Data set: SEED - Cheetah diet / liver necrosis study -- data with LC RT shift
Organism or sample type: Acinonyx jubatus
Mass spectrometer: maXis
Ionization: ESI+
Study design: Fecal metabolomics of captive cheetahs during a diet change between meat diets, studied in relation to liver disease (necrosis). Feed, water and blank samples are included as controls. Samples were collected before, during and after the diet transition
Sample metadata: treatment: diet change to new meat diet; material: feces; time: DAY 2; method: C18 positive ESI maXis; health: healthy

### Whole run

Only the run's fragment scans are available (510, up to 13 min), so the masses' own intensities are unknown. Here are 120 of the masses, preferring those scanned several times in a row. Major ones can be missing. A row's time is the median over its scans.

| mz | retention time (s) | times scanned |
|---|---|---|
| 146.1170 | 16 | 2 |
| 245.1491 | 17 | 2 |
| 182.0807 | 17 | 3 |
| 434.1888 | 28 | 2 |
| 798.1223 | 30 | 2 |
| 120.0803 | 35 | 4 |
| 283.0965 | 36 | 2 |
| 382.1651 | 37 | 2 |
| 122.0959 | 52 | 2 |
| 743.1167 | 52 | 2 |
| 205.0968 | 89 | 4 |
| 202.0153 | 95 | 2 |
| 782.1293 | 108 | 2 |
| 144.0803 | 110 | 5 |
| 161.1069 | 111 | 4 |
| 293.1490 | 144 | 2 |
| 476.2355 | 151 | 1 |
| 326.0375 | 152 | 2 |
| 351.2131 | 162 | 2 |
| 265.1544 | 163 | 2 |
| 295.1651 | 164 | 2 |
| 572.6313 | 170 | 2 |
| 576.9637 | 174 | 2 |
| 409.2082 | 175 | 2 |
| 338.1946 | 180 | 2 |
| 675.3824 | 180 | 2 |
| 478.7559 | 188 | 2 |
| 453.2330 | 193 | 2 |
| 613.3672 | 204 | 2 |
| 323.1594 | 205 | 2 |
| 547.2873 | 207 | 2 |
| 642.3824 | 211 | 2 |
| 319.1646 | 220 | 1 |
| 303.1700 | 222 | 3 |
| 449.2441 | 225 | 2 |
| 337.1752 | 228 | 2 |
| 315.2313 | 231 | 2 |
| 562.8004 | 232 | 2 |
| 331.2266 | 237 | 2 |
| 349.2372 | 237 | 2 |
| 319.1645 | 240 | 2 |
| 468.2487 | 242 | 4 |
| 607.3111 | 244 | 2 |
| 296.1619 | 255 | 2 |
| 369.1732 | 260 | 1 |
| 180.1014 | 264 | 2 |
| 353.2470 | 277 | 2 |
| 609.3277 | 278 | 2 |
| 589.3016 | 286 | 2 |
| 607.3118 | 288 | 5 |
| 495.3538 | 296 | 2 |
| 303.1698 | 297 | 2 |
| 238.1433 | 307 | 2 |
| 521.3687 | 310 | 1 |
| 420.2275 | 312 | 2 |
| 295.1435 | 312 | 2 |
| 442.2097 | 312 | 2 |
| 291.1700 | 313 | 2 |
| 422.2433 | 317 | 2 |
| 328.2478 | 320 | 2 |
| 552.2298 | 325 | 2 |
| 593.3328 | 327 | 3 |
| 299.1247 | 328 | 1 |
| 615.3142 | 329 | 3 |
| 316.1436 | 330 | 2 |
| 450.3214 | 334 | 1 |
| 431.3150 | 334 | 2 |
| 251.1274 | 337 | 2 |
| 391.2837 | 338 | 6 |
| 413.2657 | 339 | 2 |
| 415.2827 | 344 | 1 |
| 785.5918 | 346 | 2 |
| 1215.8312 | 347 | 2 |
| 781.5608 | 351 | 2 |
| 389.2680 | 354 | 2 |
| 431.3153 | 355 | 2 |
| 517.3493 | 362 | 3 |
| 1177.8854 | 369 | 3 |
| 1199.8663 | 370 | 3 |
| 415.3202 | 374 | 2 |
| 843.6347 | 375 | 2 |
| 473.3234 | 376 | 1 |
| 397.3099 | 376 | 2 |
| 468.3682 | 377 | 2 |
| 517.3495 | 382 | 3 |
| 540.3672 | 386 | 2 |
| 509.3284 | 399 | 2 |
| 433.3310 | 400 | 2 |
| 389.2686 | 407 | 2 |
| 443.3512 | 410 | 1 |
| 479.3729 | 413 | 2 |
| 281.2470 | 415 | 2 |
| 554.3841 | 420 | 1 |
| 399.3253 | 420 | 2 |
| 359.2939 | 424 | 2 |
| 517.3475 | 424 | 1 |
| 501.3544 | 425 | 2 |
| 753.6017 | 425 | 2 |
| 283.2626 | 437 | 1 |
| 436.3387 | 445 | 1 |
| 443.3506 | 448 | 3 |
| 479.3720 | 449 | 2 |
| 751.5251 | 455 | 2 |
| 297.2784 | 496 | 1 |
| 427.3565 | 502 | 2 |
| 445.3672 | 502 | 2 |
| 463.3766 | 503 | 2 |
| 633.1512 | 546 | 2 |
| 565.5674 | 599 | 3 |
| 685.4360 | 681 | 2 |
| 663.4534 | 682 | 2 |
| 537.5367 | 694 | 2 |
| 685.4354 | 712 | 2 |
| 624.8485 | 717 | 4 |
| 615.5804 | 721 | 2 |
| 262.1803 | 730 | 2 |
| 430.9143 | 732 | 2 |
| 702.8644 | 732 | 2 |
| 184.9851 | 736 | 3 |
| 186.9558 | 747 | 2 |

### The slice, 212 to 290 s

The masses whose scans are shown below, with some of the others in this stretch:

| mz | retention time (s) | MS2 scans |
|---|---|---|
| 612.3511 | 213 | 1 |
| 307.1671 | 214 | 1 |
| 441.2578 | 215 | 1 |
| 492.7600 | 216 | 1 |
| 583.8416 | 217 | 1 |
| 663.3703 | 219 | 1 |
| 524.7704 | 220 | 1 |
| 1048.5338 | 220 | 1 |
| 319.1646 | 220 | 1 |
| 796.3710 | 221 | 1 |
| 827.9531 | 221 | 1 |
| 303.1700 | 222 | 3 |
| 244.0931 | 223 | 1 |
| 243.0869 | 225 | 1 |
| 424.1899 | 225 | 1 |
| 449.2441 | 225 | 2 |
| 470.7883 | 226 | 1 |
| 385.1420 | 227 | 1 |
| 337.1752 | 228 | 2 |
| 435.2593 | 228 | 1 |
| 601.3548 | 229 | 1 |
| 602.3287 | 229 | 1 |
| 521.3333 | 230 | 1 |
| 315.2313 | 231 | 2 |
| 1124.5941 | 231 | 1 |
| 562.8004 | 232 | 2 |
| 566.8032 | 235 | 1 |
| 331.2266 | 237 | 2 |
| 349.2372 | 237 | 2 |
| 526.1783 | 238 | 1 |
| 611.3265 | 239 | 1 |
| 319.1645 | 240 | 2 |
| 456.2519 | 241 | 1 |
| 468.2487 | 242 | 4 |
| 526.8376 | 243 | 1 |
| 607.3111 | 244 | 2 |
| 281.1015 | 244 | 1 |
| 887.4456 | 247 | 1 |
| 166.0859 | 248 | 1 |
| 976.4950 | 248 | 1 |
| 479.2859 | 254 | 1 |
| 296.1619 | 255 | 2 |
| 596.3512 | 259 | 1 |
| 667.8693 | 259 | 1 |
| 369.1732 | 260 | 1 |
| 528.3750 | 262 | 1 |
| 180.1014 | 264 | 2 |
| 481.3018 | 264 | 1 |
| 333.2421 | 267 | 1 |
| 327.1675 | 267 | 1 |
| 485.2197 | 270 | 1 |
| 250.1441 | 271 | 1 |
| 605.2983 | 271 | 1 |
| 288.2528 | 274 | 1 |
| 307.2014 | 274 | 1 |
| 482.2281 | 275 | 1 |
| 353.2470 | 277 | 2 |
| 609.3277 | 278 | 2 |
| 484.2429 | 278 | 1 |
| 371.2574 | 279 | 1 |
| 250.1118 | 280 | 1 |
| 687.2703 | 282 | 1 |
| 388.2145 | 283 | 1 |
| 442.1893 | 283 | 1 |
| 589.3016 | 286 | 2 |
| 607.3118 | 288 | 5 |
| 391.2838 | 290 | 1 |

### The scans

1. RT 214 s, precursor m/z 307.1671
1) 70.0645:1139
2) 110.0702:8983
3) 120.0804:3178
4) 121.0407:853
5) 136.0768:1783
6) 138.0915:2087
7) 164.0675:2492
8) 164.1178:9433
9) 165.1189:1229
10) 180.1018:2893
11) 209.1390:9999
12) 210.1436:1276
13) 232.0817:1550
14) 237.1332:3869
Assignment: Fragments with one fitting formula: 138.0915 C8H12NO+, 120.0804 C8H10N+, 110.0702 C5H8N3+, 70.0645 C4H8N+. Formula: undetermined. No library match.

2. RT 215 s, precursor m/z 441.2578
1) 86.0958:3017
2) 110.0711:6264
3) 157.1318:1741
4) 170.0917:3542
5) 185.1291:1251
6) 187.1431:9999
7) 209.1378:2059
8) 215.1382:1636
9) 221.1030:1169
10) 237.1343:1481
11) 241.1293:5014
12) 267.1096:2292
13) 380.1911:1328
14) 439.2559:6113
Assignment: Fragments with one fitting formula: 170.0917 C7H12N3O2+, 86.0958 C5H12N+. Formula: undetermined. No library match.

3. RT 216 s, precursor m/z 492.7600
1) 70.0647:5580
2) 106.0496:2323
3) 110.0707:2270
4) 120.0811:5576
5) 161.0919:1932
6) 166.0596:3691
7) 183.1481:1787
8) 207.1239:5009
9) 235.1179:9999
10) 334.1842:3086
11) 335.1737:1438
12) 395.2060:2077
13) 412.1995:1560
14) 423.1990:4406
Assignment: Fragments with one fitting formula: 110.0707 C5H8N3+, 106.0496 C3H8NO3+, 70.0647 C4H8N+. Formula: undetermined. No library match.

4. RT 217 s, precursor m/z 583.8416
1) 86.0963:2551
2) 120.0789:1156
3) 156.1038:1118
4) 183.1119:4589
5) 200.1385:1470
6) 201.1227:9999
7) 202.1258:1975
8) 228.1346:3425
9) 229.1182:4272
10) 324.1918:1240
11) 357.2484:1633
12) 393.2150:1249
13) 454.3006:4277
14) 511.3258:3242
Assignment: Fragments with one fitting formula: 86.0963 C5H12N+. Formula: undetermined. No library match.

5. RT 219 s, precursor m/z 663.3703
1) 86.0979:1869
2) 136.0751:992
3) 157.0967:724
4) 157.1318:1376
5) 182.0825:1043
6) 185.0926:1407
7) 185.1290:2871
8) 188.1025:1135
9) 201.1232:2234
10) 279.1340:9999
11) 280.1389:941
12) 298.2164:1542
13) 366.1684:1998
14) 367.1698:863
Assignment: Likely formula C32H50N6O9 ([M+H]+, ion C32H51N6O9+). Class: Polypeptides.
Assigned peaks: 136.0751 C8H10NO+; 157.0967 C7H13N2O2+; 182.0825 C12H10N2+•; 188.1025 C7H14N3O3+; 201.1232 C9H17N2O3+; 298.2164 C20H28NO+; 366.1684 C22H24NO4+

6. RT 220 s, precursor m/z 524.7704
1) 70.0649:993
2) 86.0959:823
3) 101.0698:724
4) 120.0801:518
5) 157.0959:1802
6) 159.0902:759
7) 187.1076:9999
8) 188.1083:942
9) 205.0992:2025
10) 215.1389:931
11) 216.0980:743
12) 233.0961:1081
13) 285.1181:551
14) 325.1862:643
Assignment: Fragments with one fitting formula: 120.0801 C8H10N+, 101.0698 C4H9N2O+, 86.0959 C5H12N+, 70.0649 C4H8N+. Formula: undetermined. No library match.

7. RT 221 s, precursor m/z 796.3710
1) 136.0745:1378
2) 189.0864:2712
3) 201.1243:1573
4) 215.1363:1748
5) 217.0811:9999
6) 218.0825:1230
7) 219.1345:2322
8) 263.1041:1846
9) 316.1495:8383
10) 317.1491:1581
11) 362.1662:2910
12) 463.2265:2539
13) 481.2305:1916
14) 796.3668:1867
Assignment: Formula: undetermined. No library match.

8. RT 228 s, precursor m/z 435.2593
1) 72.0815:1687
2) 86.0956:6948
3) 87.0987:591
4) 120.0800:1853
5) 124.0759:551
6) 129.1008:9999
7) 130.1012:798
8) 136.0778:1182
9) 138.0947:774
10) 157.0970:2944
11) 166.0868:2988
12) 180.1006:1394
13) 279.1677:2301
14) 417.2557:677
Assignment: Ion formula C22H35N4O5+; adduct and structure open. Another ion of the same compound would help confirm this.
Assigned peaks: 72.0815 C4H10N+; 86.0956 C5H12N+; 120.0800 C8H10N+; 124.0759 C7H10NO+; 129.1008 C6H13N2O+; 157.0970 C7H13N2O2+; 180.1006 C10H14NO2+

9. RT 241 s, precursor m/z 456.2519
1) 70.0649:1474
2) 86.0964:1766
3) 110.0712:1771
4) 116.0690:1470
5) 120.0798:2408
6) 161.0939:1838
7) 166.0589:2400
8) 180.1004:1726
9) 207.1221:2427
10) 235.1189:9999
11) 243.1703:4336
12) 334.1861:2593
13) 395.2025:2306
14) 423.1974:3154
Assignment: Fragments with one fitting formula: 120.0798 C8H10N+, 86.0964 C5H12N+, 70.0649 C4H8N+. Formula: undetermined. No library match.

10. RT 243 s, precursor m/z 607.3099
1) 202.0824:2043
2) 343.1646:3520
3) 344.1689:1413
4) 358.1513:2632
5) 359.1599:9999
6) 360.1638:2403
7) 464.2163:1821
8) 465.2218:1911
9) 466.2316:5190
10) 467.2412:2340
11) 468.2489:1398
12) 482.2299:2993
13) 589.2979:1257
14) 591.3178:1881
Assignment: Best ion formula, uncertain: C33H43N4O7+.
Assigned peaks: 343.1646 C19H23N2O4+; 358.1513 C19H22N2O5+•; 359.1599 C19H23N2O5+; 464.2163 C26H30N3O5+; 465.2218 C26H31N3O5+•; 466.2316 C26H32N3O5+; 467.2412 C28H35O6+; 482.2299 C31H32NO4+; 589.2979 C33H41N4O6+

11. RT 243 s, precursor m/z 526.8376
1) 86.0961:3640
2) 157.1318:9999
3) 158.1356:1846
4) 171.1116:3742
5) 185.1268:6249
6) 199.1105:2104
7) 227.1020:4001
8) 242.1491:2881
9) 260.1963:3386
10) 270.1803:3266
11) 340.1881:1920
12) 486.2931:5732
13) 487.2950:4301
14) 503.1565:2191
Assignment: Fragments with one fitting formula: 86.0961 C5H12N+. Formula: undetermined. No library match.

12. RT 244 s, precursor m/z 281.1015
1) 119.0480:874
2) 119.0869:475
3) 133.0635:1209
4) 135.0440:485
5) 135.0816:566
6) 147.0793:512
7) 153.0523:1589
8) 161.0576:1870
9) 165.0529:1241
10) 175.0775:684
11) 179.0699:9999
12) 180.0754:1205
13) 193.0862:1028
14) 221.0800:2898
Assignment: Best ion formula, uncertain: C14H17O6+.
Assigned peaks: 119.0480 C8H7O+; 133.0635 C9H9O+; 135.0440 C8H7O2+; 147.0793 C10H11O+; 179.0699 C10H11O3+; 221.0800 C12H13O4+

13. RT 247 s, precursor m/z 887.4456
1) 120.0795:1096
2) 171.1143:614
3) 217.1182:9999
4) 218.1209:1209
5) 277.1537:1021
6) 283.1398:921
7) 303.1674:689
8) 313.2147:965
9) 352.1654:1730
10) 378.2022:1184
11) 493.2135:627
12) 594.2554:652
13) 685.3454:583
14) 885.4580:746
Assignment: Fragments with one fitting formula: 120.0795 C8H10N+. Formula: undetermined. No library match.

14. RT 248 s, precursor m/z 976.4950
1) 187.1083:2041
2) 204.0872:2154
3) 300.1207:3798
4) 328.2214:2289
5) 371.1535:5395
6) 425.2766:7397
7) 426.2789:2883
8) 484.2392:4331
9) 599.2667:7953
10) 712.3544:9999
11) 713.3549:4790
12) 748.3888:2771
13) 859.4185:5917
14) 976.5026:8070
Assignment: Formula: undetermined. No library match.

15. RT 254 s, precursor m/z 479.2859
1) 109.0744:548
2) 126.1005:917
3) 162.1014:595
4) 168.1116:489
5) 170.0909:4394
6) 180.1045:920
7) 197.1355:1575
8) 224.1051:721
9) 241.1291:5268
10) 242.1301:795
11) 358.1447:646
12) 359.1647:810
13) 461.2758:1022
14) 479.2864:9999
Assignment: Mass differences fit H2O to 461.2758. Fragments with one fitting formula: 170.0909 C7H12N3O2+, 162.1014 C9H12N3+. Formula: undetermined. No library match.

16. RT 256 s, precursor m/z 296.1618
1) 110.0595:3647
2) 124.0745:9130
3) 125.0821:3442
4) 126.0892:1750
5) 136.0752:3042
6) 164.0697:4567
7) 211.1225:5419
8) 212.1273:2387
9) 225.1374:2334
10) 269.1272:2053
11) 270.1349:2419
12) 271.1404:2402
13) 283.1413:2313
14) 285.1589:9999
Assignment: Fragments with one fitting formula: 136.0752 C8H10NO+, 110.0595 C6H8NO+. Formula: undetermined. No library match.

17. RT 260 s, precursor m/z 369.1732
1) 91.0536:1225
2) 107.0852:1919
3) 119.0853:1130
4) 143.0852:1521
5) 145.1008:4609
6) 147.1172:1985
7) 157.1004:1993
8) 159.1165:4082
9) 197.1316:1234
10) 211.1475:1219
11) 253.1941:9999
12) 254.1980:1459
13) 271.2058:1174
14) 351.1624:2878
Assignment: Formula C19H28O5S, ion [M+H]+. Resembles dehydroepiandrosterone sulfate (CC12CCC3C(CC=C4CC(OS(=O)(=O)O)CCC43C)C1CCC2=O) but not peak for peak; possibly an isomer.
Assigned peaks: 107.0852 C8H11+; 119.0853 C9H11+; 143.0852 C11H11+; 145.1008 C11H13+; 147.1172 C11H15+; 157.1004 C12H13+; 159.1165 C12H15+; 197.1316 C15H17+; 211.1475 C16H19+; 271.2058 C19H27O+; 351.1624 C19H27O4S+

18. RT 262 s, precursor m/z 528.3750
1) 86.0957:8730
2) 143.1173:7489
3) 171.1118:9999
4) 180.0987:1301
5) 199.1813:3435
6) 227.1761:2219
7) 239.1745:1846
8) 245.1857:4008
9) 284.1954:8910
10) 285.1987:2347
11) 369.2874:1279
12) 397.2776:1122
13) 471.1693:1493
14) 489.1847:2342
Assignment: Likely formula C26H49N5O6 ([M+H]+, ion C26H50N5O6+). Class: Carboxylic acids and derivatives.
Assigned peaks: 86.0957 C5H12N+; 143.1173 C7H15N2O+; 171.1118 C8H15N2O2+; 239.1745 C13H23N2O2+; 245.1857 C12H25N2O3+; 284.1954 C14H26N3O3+; 369.2874 C24H37N2O+; 397.2776 C20H37N4O4+

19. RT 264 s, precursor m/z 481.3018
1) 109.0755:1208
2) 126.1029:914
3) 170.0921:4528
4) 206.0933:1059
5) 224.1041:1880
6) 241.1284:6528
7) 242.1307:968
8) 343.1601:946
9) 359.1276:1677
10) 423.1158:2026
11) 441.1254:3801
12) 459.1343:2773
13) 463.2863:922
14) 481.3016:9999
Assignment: Likely formula C24H40N4O6 ([M+H]+, ion C24H41N4O6+).
Structure candidates for C24H40N4O6 [M+H]+, most likely first: Cn1cncc1CC(NC(=O)CCNC(=O)CCCCCCCCCCCCC(=O)O)C(=O)O (in silico): 0.23; something else: 0.77
Assigned peaks: 109.0755 C6H9N2+; 126.1029 C6H12N3+; 170.0921 C7H12N3O2+; 206.0933 C12H14O3+•; 241.1284 C10H17N4O3+; 343.1601 C14H23N4O6+; 481.3016 C24H41N4O6+ (precursor)

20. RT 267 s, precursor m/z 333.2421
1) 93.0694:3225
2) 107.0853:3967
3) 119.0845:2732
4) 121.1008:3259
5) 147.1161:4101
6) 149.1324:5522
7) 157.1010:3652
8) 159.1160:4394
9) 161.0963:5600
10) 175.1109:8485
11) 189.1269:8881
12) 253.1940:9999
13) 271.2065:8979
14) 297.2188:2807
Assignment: Likely formula C21H32O3 ([M+H]+, ion C21H33O3+).
Structure candidates, most likely first: Alfaxalone, CC(=O)C1CCC2C3CCC4CC(O)CCC4(C)C3C(=O)CC12C as [M+H]+: 0.26; Pregnanetriolone, CC(O)C1(O)CCC2C3CCC4CC(O)CCC4(C)C3C(=O)CC21C as [M+H-H2O]+: 0.23; CC1OC2C(=O)C3C(CCC4CC(O)CCC43C)C3CCC1C23C as [M+H]+: 0.09; CC(=O)C1CCC2C3CCC4CCC(O)CC4(C)C3C(=O)CC12C as [M+H]+: 0.04; something else: 0.38
Assigned peaks: 93.0694 C7H9+; 107.0853 C8H11+; 119.0845 C9H11+; 121.1008 C9H13+; 147.1161 C11H15+; 149.1324 C11H17+; 157.1010 C12H13+; 159.1160 C12H15+; 161.0963 C11H13O+; 175.1109 C12H15O+; 189.1269 C13H17O+; 253.1940 C19H25+; 297.2188 C21H29O+

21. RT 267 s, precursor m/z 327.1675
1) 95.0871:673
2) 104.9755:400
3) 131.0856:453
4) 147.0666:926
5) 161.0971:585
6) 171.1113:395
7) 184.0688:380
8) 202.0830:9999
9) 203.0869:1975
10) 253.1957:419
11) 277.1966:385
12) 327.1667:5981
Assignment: [M+Na]+ of C17H24N2O3; best candidate, uncertain: methyl (2S)-2-(cyclohexylcarbamoylamino)-3-phenylpropanoate, COC(=O)C(Cc1ccccc1)NC(=O)NC1CCCCC1. Another ion of the same compound would help confirm this.
Assigned peaks: 131.0856 C10H11+; 202.0830 C10H13NNaO2+; 327.1667 C17H24N2NaO3+ (precursor)

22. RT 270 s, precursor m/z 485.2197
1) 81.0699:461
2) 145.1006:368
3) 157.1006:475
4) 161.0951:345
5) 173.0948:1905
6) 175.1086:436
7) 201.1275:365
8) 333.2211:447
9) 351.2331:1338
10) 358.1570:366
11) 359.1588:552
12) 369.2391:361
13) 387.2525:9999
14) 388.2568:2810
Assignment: Likely formula C24H36O8S ([M+H]+, ion C24H37O8S+).
Assigned peaks: 81.0699 C6H9+; 157.1006 C12H13+; 173.0948 C12H13O+; 351.2331 C21H35O2S+; 387.2525 C24H35O4+

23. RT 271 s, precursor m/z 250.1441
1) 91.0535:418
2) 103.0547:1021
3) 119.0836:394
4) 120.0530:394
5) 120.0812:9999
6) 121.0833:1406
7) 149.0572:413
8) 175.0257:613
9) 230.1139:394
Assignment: Best ion formula, uncertain: C14H20NO3+. Another ion of the same compound would help confirm this.
Assigned peaks: 91.0535 C7H7+; 103.0547 C8H7+; 120.0812 C8H10N+

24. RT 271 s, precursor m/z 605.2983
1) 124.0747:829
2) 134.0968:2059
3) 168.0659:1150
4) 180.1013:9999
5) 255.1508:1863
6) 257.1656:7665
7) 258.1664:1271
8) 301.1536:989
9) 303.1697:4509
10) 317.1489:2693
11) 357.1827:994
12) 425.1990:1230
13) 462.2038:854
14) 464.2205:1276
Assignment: Likely formula C33H40N4O7 ([M+H]+, ion C33H41N4O7+).
Assigned peaks: 124.0747 C7H10NO+; 134.0968 C9H12N+; 180.1013 C10H14NO2+; 301.1536 C17H21N2O3+; 303.1697 C17H23N2O3+; 317.1489 C17H21N2O4+; 357.1827 C25H25O2+; 425.1990 C31H25N2+; 462.2038 C31H28NO3+; 464.2205 C31H30NO3+

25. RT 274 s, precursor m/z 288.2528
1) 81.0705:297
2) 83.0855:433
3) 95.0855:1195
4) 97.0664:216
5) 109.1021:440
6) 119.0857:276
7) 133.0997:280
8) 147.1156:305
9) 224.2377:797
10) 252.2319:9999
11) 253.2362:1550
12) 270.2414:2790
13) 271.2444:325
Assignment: Likely formula C16H33NO3 ([M+H]+, ion C16H34NO3+).
Assigned peaks: 83.0855 C6H11+; 95.0855 C7H11+; 252.2319 C16H30NO+; 270.2414 C16H32NO2+

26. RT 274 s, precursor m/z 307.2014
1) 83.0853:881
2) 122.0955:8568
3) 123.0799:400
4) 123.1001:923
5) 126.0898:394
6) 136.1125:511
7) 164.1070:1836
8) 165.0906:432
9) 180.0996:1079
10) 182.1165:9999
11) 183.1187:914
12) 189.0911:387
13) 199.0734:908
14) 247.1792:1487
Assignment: Best ion formula, uncertain: C17H27N2O3+.
Assigned peaks: 83.0853 C6H11+; 122.0955 C8H12N+; 123.0799 C8H11O+; 136.1125 C9H14N+; 164.1070 C10H14NO+; 165.0906 C10H13O2+; 182.1165 C10H16NO2+; 247.1792 C15H23N2O+

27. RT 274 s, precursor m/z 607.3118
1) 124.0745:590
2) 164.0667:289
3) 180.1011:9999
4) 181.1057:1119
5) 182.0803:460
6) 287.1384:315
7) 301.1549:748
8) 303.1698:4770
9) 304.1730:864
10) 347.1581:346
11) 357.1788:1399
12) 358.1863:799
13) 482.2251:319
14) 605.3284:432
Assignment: Likely formula C33H42N4O7 ([M+H]+, ion C33H43N4O7+). Class: Tetrapyrroles and derivatives.
Assigned peaks: 124.0745 C7H10NO+; 180.1011 C10H14NO2+; 182.0803 C9H12NO3+; 301.1549 C17H21N2O3+; 303.1698 C17H23N2O3+; 357.1788 C20H25N2O4+; 358.1863 C17H28NO7+

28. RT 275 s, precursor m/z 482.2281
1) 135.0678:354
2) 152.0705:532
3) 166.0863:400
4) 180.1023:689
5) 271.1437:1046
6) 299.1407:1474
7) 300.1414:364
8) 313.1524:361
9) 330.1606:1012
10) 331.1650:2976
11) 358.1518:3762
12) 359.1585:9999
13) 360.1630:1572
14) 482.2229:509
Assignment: Likely formula C26H31N3O6 ([M+H]+, ion C26H32N3O6+).
Assigned peaks: 152.0705 C8H10NO2+; 271.1437 C16H19N2O2+; 330.1606 C23H22O2+•; 331.1650 C18H23N2O4+; 358.1518 C19H22N2O5+•; 359.1585 C19H23N2O5+; 482.2229 C26H32N3O6+ (precursor)

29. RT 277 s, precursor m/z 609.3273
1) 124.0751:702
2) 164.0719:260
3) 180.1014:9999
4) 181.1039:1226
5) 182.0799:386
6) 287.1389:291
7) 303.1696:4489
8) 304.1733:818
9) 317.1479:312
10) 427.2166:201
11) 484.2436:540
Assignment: Likely formula C33H44N4O7 ([M+H]+, ion C33H45N4O7+).
Assigned peaks: 124.0751 C7H10NO+; 180.1014 C10H14NO2+; 303.1696 C17H23N2O3+; 484.2436 C26H34N3O6+

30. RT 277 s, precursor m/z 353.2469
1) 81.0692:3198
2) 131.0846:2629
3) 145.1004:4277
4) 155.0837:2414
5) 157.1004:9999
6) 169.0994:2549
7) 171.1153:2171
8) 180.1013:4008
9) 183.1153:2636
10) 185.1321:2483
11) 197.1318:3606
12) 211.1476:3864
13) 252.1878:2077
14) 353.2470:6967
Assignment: Likely formula C24H36O4 ([M+H-2H2O]+, ion C24H33O2+).
Assigned peaks: 81.0692 C6H9+; 131.0846 C10H11+; 145.1004 C11H13+; 157.1004 C12H13+; 171.1153 C13H15+; 183.1153 C14H15+; 185.1321 C14H17+; 197.1318 C15H17+; 211.1476 C16H19+; 353.2470 C24H33O2+ (precursor)

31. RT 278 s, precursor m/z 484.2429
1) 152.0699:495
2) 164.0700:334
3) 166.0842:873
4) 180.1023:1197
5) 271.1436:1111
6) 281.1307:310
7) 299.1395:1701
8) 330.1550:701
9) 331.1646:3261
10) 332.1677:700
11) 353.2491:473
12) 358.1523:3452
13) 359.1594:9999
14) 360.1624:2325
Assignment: Best ion formula, uncertain: C26H34N3O6+. The call may need more than this one scan.
Assigned peaks: 152.0699 C8H10NO2+; 271.1436 C16H19N2O2+; 331.1646 C18H23N2O4+; 358.1523 C19H22N2O5+•; 359.1594 C19H23N2O5+

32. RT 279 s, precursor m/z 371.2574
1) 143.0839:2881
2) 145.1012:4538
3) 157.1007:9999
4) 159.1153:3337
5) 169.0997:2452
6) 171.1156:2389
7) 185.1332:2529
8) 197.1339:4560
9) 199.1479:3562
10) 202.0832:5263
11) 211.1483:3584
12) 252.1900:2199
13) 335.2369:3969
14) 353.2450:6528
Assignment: Comes out with scan 30, and the two masses fit one molecule, C24H36O4, as [M+H-2H2O]+ there and [M+H-H2O]+ here. That would make the ion C24H35O3+.
Structure candidates for C24H38O5 [M+H-2H2O]+, most likely first: CC(CCC(=O)O)C1CCC2C3C(=CC(O)C12C)C1(C)CCC(O)CC1CC3O: 0.12; something else: 0.88
Assigned peaks: 145.1012 C11H13+; 157.1007 C12H13+; 159.1153 C12H15+; 169.0997 C13H13+; 171.1156 C13H15+; 199.1479 C15H19+; 211.1483 C16H19+; 335.2369 C24H31O+; 353.2450 C24H33O2+

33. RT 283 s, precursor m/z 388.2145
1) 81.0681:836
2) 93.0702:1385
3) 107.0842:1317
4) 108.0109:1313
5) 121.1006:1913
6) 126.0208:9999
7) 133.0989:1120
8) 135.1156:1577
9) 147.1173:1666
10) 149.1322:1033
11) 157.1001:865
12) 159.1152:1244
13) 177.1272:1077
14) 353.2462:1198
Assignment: Fragments with one fitting formula: 157.1001 C12H13+, 149.1322 C11H17+, 135.1156 C10H15+, 121.1006 C9H13+, 93.0702 C7H9+. Formula: undetermined. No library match.

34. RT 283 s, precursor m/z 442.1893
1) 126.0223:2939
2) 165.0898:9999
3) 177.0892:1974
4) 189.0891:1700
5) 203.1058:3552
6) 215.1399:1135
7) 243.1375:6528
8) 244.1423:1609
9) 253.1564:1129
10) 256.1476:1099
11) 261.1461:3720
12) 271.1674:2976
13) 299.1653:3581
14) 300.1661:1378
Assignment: Formula: undetermined. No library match.

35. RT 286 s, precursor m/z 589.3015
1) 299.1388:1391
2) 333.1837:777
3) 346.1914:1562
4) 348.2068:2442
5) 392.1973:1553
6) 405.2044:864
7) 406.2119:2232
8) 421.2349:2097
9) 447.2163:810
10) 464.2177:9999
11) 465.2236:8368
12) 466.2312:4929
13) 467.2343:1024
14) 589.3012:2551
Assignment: Likely formula C33H40N4O6 ([M+H]+, ion C33H41N4O6+).
Structure candidates for C33H40N4O6 [M+H]+, most likely first: CC=C1C(=CC2=NC(=Cc3[nH]c(CC4NC(=O)C(CC)=C4C)c(C)c3CCC(=O)O)C(CCC(=O)O)=C2C)NC(=O)C1C (in silico): 0.13; something else: 0.87
Assigned peaks: 299.1388 C17H19N2O3+; 333.1837 C23H25O2+; 405.2044 C26H29O4+; 406.2119 C24H28N3O3+; 421.2349 C27H33O4+; 447.2163 C28H31O5+; 466.2312 C26H32N3O5+; 589.3012 C33H41N4O6+ (precursor)

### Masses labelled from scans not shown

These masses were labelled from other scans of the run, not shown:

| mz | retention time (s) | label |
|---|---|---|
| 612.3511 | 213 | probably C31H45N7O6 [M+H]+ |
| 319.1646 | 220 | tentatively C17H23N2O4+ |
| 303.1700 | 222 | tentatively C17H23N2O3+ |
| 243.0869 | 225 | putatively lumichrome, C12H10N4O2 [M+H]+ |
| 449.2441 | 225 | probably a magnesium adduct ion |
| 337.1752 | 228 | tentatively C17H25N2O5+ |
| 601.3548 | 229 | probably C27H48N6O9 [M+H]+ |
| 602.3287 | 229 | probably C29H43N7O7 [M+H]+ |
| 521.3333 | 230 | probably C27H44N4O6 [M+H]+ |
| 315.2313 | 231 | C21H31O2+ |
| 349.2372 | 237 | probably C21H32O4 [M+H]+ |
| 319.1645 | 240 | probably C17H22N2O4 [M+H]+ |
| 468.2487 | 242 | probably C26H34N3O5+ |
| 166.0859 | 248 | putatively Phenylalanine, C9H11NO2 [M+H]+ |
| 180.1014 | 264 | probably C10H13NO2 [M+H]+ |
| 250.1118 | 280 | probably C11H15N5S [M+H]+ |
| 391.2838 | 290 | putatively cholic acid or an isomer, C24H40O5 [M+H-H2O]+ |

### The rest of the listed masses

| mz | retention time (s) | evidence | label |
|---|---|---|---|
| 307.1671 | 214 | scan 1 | unknown |
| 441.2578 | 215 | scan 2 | unknown |
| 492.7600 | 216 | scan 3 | unknown |
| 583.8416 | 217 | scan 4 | unknown |
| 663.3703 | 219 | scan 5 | probably C32H50N6O9 [M+H]+ |
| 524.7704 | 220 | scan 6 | unknown |
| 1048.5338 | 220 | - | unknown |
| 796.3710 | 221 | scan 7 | unknown |
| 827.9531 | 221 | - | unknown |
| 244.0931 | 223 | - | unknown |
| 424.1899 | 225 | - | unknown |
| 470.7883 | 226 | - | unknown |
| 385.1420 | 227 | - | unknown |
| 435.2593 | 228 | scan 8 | probably C22H35N4O5+ |
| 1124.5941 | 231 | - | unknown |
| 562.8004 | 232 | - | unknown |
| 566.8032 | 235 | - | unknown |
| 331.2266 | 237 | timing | probably [M+H-H2O]+ of the molecule that gives 349.2372 (C21H32O4) |
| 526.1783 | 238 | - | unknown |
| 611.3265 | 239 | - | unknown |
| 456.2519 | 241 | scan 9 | unknown |
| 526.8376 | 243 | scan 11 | unknown |
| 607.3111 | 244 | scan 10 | tentatively C33H43N4O7+ |
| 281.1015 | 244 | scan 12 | tentatively C14H17O6+ |
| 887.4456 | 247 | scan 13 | unknown |
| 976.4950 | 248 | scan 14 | unknown |
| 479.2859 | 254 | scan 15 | unknown |
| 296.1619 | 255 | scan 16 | unknown |
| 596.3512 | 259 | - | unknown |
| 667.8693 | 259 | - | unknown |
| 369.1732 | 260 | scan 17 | tentatively dehydroepiandrosterone sulfate or an isomer, C19H28O5S [M+H]+ |
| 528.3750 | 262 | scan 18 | probably C26H49N5O6 [M+H]+ |
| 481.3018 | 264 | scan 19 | probably C24H40N4O6 [M+H]+ |
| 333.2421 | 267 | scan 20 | probably C21H32O3 [M+H]+ |
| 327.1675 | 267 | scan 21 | tentatively methyl (2S)-2-(cyclohexylcarbamoylamino)-3-phenylpropanoate, C17H24N2O3 [M+Na]+ |
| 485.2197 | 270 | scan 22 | probably C24H36O8S [M+H]+ |
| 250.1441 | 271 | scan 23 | tentatively C14H20NO3+ |
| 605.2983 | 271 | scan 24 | probably C33H40N4O7 [M+H]+ |
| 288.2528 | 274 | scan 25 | probably C16H33NO3 [M+H]+ |
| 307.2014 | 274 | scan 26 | tentatively C17H27N2O3+ |
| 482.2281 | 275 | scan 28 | probably C26H31N3O6 [M+H]+ |
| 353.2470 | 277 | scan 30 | probably C24H36O4 [M+H-2H2O]+ |
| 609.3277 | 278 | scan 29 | probably C33H44N4O7 [M+H]+ |
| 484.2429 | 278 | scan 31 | tentatively C26H34N3O6+ |
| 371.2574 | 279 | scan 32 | probably C24H38O5 [M+H-2H2O]+ |
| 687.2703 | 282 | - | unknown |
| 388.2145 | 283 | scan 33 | unknown |
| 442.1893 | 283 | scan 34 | unknown |
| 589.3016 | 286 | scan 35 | probably C33H40N4O6 [M+H]+ |
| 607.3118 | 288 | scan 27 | probably C33H42N4O7 [M+H]+ |

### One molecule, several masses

- At 237 s, 2 masses probably come from one molecule, C21H32O4: 349.2372 [M+H]+ and 331.2266 [M+H-H2O]+.